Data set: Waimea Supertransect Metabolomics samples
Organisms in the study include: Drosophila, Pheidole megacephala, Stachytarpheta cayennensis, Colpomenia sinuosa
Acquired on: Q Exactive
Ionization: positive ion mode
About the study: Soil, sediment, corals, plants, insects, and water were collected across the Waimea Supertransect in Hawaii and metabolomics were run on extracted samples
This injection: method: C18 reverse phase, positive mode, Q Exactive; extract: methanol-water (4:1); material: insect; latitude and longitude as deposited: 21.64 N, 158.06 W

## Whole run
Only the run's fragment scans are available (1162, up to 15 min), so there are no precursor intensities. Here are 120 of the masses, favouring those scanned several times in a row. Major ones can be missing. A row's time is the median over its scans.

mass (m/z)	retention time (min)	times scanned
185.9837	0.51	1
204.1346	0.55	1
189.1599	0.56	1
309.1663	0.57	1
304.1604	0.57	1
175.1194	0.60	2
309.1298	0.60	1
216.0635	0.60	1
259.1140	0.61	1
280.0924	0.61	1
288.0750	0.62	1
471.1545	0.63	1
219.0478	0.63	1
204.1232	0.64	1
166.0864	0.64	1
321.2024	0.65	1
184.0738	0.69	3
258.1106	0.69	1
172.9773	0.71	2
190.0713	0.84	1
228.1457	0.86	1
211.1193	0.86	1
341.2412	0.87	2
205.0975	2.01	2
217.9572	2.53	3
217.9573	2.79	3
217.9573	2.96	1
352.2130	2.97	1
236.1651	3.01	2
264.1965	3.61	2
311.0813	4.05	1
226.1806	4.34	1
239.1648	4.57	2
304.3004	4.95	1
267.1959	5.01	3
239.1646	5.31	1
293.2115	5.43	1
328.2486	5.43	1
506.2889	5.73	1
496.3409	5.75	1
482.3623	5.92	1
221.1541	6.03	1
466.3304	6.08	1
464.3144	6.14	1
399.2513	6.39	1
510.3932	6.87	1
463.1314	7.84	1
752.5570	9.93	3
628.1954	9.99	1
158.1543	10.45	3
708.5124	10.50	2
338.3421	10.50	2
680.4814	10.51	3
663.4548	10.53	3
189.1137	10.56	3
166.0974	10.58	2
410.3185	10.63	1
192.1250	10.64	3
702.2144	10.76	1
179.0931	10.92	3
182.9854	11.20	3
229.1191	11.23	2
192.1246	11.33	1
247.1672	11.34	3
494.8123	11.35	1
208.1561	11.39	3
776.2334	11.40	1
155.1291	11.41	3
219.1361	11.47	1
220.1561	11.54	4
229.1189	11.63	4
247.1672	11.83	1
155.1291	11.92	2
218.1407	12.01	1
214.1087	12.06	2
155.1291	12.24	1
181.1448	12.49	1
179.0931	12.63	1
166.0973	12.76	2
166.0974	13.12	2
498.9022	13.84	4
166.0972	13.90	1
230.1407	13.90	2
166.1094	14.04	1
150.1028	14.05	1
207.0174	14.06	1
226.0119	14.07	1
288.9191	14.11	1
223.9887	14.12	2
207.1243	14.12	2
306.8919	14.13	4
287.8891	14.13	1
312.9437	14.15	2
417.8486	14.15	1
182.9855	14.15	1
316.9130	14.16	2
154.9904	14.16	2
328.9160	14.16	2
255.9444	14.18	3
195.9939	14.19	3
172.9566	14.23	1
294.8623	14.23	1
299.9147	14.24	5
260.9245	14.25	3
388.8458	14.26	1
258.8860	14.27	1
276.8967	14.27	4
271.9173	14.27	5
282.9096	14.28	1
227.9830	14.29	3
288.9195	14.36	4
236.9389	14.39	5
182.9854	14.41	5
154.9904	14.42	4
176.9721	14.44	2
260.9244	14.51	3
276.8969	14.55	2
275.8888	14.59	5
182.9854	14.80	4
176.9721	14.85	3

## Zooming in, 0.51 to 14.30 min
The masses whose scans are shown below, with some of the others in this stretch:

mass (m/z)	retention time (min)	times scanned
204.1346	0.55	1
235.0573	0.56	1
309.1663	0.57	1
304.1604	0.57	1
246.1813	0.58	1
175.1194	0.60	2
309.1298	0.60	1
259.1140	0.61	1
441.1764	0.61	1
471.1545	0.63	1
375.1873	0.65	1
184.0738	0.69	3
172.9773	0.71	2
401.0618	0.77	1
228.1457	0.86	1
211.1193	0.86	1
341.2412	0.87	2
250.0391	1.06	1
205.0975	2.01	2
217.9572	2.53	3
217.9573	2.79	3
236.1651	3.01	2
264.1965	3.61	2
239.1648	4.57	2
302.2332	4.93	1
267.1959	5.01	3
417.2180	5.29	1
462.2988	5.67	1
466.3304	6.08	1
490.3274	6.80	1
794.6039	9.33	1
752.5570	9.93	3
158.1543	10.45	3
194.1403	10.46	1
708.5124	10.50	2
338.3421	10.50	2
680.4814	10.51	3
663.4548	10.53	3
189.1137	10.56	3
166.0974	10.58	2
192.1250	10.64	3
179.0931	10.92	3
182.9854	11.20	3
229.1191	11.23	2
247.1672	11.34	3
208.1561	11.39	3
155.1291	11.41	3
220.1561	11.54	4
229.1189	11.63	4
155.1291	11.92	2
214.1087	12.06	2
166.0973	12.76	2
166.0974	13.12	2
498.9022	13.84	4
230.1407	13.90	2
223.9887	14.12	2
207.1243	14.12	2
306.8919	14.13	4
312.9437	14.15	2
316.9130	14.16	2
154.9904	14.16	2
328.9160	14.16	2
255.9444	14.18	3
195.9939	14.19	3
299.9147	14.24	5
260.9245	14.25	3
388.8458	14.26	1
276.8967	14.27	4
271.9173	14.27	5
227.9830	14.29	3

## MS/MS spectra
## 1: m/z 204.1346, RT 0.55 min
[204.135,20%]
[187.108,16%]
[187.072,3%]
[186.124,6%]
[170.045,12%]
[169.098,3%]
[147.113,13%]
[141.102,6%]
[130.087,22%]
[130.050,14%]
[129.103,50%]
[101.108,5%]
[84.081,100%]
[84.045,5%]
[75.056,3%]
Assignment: Losses from the precursor: NH3 to 187.108, C2H5NO2 to 129.103. Tentatively GK dipeptide, NCCCCC(NC(=O)CN)C(=O)O or a related isomer (C8H17N3O3, [M+H]+). Class: Carboxylic acids and derivatives.

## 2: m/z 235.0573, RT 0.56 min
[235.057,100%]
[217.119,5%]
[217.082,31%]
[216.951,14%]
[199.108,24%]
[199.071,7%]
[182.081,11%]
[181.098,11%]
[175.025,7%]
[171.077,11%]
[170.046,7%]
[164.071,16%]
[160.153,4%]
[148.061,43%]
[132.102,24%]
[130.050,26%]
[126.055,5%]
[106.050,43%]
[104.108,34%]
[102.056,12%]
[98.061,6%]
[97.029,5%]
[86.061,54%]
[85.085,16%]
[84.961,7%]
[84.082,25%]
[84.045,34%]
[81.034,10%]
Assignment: Composition C6H13KN4NaO2+; not identified further. Another ion of the same compound would help confirm this.

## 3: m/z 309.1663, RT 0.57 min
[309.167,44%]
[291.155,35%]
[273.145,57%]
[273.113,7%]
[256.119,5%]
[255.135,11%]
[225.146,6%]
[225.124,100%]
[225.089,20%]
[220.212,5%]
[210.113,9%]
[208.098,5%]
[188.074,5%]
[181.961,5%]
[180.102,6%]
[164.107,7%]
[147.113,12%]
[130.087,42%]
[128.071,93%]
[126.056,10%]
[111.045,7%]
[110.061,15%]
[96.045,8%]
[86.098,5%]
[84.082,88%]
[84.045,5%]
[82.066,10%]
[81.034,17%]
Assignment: [M+H]+ of C12H24N2O7. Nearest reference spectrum fructosyl-lysine, NC(CCCCNCC(=O)C(O)C(O)C(O)CO)C(=O)O; the fit is partial, so an isomer is as likely.

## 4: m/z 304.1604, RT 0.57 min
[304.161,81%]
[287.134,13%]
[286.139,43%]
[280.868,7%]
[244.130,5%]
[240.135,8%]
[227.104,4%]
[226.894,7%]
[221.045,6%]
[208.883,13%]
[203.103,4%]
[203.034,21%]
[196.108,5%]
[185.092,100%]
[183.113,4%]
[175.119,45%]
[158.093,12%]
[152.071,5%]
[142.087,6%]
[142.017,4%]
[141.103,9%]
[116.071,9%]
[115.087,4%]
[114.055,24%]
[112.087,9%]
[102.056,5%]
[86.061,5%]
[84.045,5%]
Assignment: Losses from the precursor: NH3 to 287.134, C5H7NO3 to 175.119. Low-mass fragments fit 158.093 C6H12N3O2+, 141.103 C7H13N2O+, 112.087 C5H10N3+, 102.056 C4H8NO2+, 84.045 C4H6NO+. Formula: undetermined. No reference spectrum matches.

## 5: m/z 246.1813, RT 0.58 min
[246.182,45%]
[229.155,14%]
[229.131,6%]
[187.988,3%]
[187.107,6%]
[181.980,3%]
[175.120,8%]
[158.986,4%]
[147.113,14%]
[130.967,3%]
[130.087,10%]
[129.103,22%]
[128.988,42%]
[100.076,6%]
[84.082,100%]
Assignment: C11H24N3O3+; most likely C11H23N3O3 as [M+H]+. No structure assigned.
Candidates for C11H23N3O3 [M+H]+, with the chance of each: 7% Lysylvaline, CC(C)C(NC(=O)C(N)CCCCN)C(=O)O; 3% 6-amino-2-(5-aminopentanoylamino)hexanoic acid, NCCCCC(=O)NC(CCCCN)C(=O)O (in silico); 90% something else

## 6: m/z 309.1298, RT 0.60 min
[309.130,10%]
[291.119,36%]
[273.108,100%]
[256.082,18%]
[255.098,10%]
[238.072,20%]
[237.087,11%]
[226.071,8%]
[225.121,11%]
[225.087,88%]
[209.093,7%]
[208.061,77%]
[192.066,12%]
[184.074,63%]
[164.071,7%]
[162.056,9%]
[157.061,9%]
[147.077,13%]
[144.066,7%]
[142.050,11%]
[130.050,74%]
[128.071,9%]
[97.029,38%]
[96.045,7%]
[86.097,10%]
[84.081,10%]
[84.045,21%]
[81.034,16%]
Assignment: Losses from the precursor: H2O to 291.119, 2 H2O to 273.108, 3 H2O to 255.098, C6H10O5 to 147.077. Low-mass fragments fit 147.077 C5H11N2O3+, 130.050 C5H8NO3+, 97.029 C5H5O2+, 84.045 C4H6NO+, 81.034 C5H5O+. Formula: undetermined. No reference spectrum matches.

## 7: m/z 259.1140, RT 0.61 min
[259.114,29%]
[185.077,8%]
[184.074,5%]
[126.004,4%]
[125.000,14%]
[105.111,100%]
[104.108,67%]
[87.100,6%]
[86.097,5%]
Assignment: Composition C8H21NO6P+; not identified further. The selected precursor is its M+1 isotope peak.

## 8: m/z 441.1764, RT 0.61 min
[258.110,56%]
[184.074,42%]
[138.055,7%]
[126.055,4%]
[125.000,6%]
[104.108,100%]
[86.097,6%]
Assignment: Low-mass fragments fit 138.055 C7H8NO2+, 104.108 C5H14NO+, 86.097 C5H12N+. Formula: undetermined. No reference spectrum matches.

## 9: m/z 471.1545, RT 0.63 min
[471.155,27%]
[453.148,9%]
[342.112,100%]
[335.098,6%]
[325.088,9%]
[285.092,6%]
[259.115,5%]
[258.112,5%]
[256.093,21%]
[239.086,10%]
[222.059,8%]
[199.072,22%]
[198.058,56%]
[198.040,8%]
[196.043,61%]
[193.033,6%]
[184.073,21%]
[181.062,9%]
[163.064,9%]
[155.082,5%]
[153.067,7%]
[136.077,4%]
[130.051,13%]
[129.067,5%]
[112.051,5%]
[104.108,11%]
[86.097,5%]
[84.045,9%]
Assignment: Losses from the precursor: C5H7NO3 to 342.112. Tentative composition C19H27N4O8S+.
Candidates for C19H26N4O8S [M+H]+, with the chance of each: 12% COc1ccc(NC(C)=O)cc1SCC(NC(=O)CCC(N)C(=O)O)C(=O)NCC(=O)O (in silico); 5% NC(CCC(=O)NC(CSc1ccc(CC(N)C(=O)O)cc1)C(=O)NCC(=O)O)C(=O)O; 83% something else

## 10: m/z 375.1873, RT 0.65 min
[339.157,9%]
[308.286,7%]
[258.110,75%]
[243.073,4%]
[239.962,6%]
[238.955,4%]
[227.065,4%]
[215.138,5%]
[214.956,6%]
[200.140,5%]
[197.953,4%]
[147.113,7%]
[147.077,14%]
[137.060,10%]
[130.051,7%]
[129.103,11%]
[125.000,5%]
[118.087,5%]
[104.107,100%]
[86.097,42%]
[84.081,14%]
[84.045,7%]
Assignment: Low-mass fragments fit 147.077 C5H11N2O3+, 129.103 C6H13N2O+, 104.107 C5H14NO+, 86.097 C5H12N+, 84.081 C5H10N+. Formula: undetermined. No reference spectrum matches.

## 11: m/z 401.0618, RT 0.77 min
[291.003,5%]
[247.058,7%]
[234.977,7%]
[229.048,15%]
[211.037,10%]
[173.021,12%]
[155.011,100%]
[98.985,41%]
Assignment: Tentatively bis(glycerophospho)glycerol, O=P(O)(OCC(O)CO)OCC(O)COP(=O)(O)OCC(O)CO (C9H22O13P2, [M+H]+). Class: Organic phosphoric acids and derivatives.
Candidates for C9H22O13P2 [M+H]+, with the chance of each: 54% bis(glycerophospho)glycerol, O=P(O)(OCC(O)CO)OCC(O)COP(=O)(O)OCC(O)CO; 8% O=P(O)(OCC(O)CO)OP(=O)(OCC(O)CO)OCC(O)CO; 38% something else

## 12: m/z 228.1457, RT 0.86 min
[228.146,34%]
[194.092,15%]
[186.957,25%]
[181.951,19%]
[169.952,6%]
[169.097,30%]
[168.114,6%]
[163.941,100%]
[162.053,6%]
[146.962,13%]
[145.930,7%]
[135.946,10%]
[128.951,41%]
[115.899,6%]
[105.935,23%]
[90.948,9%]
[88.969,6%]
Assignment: Tentative composition C9H18N5O2+. This spectrum alone may not be enough to confirm it. Much of the strong signal is not assigned to this ion.

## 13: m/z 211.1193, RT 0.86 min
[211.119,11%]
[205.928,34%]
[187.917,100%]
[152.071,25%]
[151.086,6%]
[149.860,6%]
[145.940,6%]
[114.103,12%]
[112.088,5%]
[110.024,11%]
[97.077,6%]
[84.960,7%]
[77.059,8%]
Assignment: Composition C9H15N4O2+; not identified further. Another ion of the same compound would help confirm this. Much of the strong signal is not assigned to this ion.

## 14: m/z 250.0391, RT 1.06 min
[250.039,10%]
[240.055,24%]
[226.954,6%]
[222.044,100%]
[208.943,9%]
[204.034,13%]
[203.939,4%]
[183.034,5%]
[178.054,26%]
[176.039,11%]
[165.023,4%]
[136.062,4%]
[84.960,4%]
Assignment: Reads as calcium adduct ion (CaC10H12NO4+).

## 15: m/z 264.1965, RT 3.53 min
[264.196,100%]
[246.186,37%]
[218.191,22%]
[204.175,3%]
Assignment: Losses from the precursor: H2O to 246.186, CH2O2 to 218.191. Tentatively 2-(heptylamino)-3-phenylpropanoic acid, CCCCCCCNC(Cc1ccccc1)C(=O)O or a related isomer (C16H25NO2, [M+H]+).
Candidates for C16H25NO2 [M+H]+, with the chance of each: 22% 2-(heptylamino)-3-phenylpropanoic acid, CCCCCCCNC(Cc1ccccc1)C(=O)O; 5% CCCCCC(C)NC(Cc1ccccc1)C(=O)O; 73% something else

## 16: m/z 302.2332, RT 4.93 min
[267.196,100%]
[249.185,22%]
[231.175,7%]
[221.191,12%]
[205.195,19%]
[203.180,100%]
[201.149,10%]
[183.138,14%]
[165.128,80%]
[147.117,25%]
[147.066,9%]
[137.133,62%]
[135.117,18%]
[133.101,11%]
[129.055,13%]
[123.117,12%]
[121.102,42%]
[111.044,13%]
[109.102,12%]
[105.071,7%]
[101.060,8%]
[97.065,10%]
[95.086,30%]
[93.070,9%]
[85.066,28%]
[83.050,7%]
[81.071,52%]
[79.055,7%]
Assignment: Losses from the precursor: H2O + NH3 to 267.196. C16H32NO4+; most likely C16H28O4 as [M+NH4]+. No structure assigned.

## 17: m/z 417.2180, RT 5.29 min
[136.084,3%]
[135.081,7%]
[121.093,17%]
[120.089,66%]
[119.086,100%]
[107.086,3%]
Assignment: Low-mass fragments fit 135.081 C9H11O+, 119.086 C9H11+. Tentative formulas, best first: C26H29N2O3+, score 0.86. If right, neutral C26H28N2O3, [M+H]+. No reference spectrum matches.

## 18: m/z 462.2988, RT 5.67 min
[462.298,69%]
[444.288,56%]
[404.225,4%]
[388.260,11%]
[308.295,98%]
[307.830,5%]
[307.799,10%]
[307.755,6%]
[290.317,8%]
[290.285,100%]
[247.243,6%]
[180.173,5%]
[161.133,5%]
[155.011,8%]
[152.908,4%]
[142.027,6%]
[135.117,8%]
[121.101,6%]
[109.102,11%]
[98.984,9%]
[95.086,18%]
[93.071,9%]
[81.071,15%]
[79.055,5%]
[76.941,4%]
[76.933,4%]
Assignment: Likely the lipid LPE O-18:3 (C23H44NO6P, [M+H]+).

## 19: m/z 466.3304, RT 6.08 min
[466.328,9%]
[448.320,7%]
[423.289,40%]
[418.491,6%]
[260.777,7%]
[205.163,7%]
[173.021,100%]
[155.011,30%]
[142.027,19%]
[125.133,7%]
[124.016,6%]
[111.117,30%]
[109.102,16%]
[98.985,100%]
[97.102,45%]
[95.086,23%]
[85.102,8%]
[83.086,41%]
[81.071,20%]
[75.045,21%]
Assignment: C23H49NO6P+; most likely C23H48NO6P as [M+H]+. No structure assigned.

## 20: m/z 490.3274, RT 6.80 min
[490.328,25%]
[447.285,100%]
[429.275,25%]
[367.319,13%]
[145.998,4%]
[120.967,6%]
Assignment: Likely the lipid LPE O-18:0 (C23H50NO6P, [M+Na]+).

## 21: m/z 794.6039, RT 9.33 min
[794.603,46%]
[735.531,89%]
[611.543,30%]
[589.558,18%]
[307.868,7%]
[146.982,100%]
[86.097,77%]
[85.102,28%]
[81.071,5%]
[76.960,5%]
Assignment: Losses from the precursor: C3H9N to 735.531. C44H86NNaO7P+; most likely C44H86NO7P as [M+Na]+. No structure assigned.

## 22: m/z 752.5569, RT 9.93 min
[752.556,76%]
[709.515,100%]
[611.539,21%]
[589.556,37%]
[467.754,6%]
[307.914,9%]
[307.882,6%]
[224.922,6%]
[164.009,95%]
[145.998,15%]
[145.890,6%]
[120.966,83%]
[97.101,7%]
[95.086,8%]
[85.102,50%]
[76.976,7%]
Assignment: Losses from the precursor: C2H8NO4P to 611.539. C41H80NNaO7P+; most likely C41H80NO7P as [M+Na]+. No structure assigned.

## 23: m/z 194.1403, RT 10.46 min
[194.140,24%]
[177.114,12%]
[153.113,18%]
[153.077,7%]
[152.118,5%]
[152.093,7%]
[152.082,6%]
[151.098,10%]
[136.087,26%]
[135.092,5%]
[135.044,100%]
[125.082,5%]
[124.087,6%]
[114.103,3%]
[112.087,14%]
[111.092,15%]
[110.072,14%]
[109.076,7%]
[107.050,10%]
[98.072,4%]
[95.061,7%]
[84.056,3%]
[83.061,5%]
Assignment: Losses from the precursor: NH3 to 177.114. Tentative composition C9H16N5+.

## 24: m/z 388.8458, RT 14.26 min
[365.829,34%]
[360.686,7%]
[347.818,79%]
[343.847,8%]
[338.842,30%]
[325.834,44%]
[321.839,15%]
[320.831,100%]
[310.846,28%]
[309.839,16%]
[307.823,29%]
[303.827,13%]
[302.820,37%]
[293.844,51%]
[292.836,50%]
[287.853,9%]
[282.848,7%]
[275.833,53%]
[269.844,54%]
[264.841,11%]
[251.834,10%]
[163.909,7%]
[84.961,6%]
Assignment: Reads as inorganic or metal-containing ion.

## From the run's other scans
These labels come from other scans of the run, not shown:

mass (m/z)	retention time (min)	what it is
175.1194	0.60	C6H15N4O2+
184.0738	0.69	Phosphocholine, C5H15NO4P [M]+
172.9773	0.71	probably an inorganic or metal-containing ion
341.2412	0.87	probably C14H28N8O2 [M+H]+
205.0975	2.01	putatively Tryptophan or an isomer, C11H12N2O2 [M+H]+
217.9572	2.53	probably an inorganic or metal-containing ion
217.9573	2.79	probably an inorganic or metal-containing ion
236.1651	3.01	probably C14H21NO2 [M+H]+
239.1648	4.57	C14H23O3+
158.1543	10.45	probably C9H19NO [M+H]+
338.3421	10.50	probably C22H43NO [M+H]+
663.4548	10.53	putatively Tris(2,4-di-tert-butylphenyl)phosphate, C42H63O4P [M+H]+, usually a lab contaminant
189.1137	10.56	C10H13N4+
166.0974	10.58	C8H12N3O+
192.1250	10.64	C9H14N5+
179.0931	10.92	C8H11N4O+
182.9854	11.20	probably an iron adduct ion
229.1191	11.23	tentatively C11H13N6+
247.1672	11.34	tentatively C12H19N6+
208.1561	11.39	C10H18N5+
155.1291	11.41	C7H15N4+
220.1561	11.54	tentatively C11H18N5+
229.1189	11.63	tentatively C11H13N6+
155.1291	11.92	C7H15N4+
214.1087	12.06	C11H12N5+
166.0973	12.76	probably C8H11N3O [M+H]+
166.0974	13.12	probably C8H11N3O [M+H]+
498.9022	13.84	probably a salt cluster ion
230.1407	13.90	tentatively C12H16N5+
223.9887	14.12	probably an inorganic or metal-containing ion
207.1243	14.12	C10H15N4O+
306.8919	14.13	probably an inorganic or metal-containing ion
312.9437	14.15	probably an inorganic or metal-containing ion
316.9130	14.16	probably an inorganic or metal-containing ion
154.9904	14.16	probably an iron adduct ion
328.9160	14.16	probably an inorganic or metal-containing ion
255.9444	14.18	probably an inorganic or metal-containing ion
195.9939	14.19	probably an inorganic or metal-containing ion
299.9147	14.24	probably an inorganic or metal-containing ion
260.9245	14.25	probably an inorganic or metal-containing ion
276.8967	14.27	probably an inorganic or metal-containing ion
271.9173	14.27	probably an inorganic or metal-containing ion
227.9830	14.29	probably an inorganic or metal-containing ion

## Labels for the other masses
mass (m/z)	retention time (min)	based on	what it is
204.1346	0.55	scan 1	tentatively GK dipeptide or an isomer, C8H17N3O3 [M+H]+
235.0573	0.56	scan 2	probably C6H13KN4NaO2+
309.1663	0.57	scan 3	tentatively fructosyl-lysine or an isomer, C12H24N2O7 [M+H]+
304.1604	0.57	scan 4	no label
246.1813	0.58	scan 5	probably C11H23N3O3 [M+H]+
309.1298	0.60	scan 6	no label
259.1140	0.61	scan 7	perhaps an isotope peak of C8H21NO6P+
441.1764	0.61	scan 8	no label
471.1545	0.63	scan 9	tentatively C19H27N4O8S+
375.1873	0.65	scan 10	no label
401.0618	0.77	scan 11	tentatively bis(glycerophospho)glycerol, C9H22O13P2 [M+H]+
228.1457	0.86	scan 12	tentatively C9H18N5O2+ (the spectrum may be mixed)
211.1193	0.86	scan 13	probably C9H15N4O2+ (the spectrum may be mixed)
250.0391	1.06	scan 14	probably a calcium adduct ion
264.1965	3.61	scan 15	tentatively 2-(heptylamino)-3-phenylpropanoic acid or an isomer, C16H25NO2 [M+H]+
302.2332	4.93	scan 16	probably C16H28O4 [M+NH4]+
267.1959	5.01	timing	probably [M+H-H2O]+ of the molecule that gives 302.2332 (C16H28O4)
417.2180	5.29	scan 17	no label
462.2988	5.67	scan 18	likely LPE O-18:3, C23H44NO6P [M+H]+
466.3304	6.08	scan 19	probably C23H48NO6P [M+H]+
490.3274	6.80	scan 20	likely LPE O-18:0, C23H50NO6P [M+Na]+
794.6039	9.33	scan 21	probably C44H86NO7P [M+Na]+
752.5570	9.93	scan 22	probably C41H80NO7P [M+Na]+
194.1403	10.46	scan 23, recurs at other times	tentatively C9H16N5+ (perhaps background, or a peak's tail)
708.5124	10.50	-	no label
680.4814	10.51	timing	probably [M+NH4]+ of the molecule that gives 663.4548 (putatively Tris(2,4-di-tert-butylphenyl)phosphate), usually a lab contaminant
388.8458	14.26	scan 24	probably an inorganic or metal-containing ion

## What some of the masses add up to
- At 4.93 min, 2 masses probably come from one molecule, C16H28O4: 302.2332 [M+NH4]+ and 267.1959 [M+H-H2O]+.
- At 10.53 min, 2 masses probably come from one molecule, putatively Tris(2,4-di-tert-butylphenyl)phosphate (C42H63O4P), usually a lab contaminant: 663.4548 [M+H]+ and 680.4814 [M+NH4]+.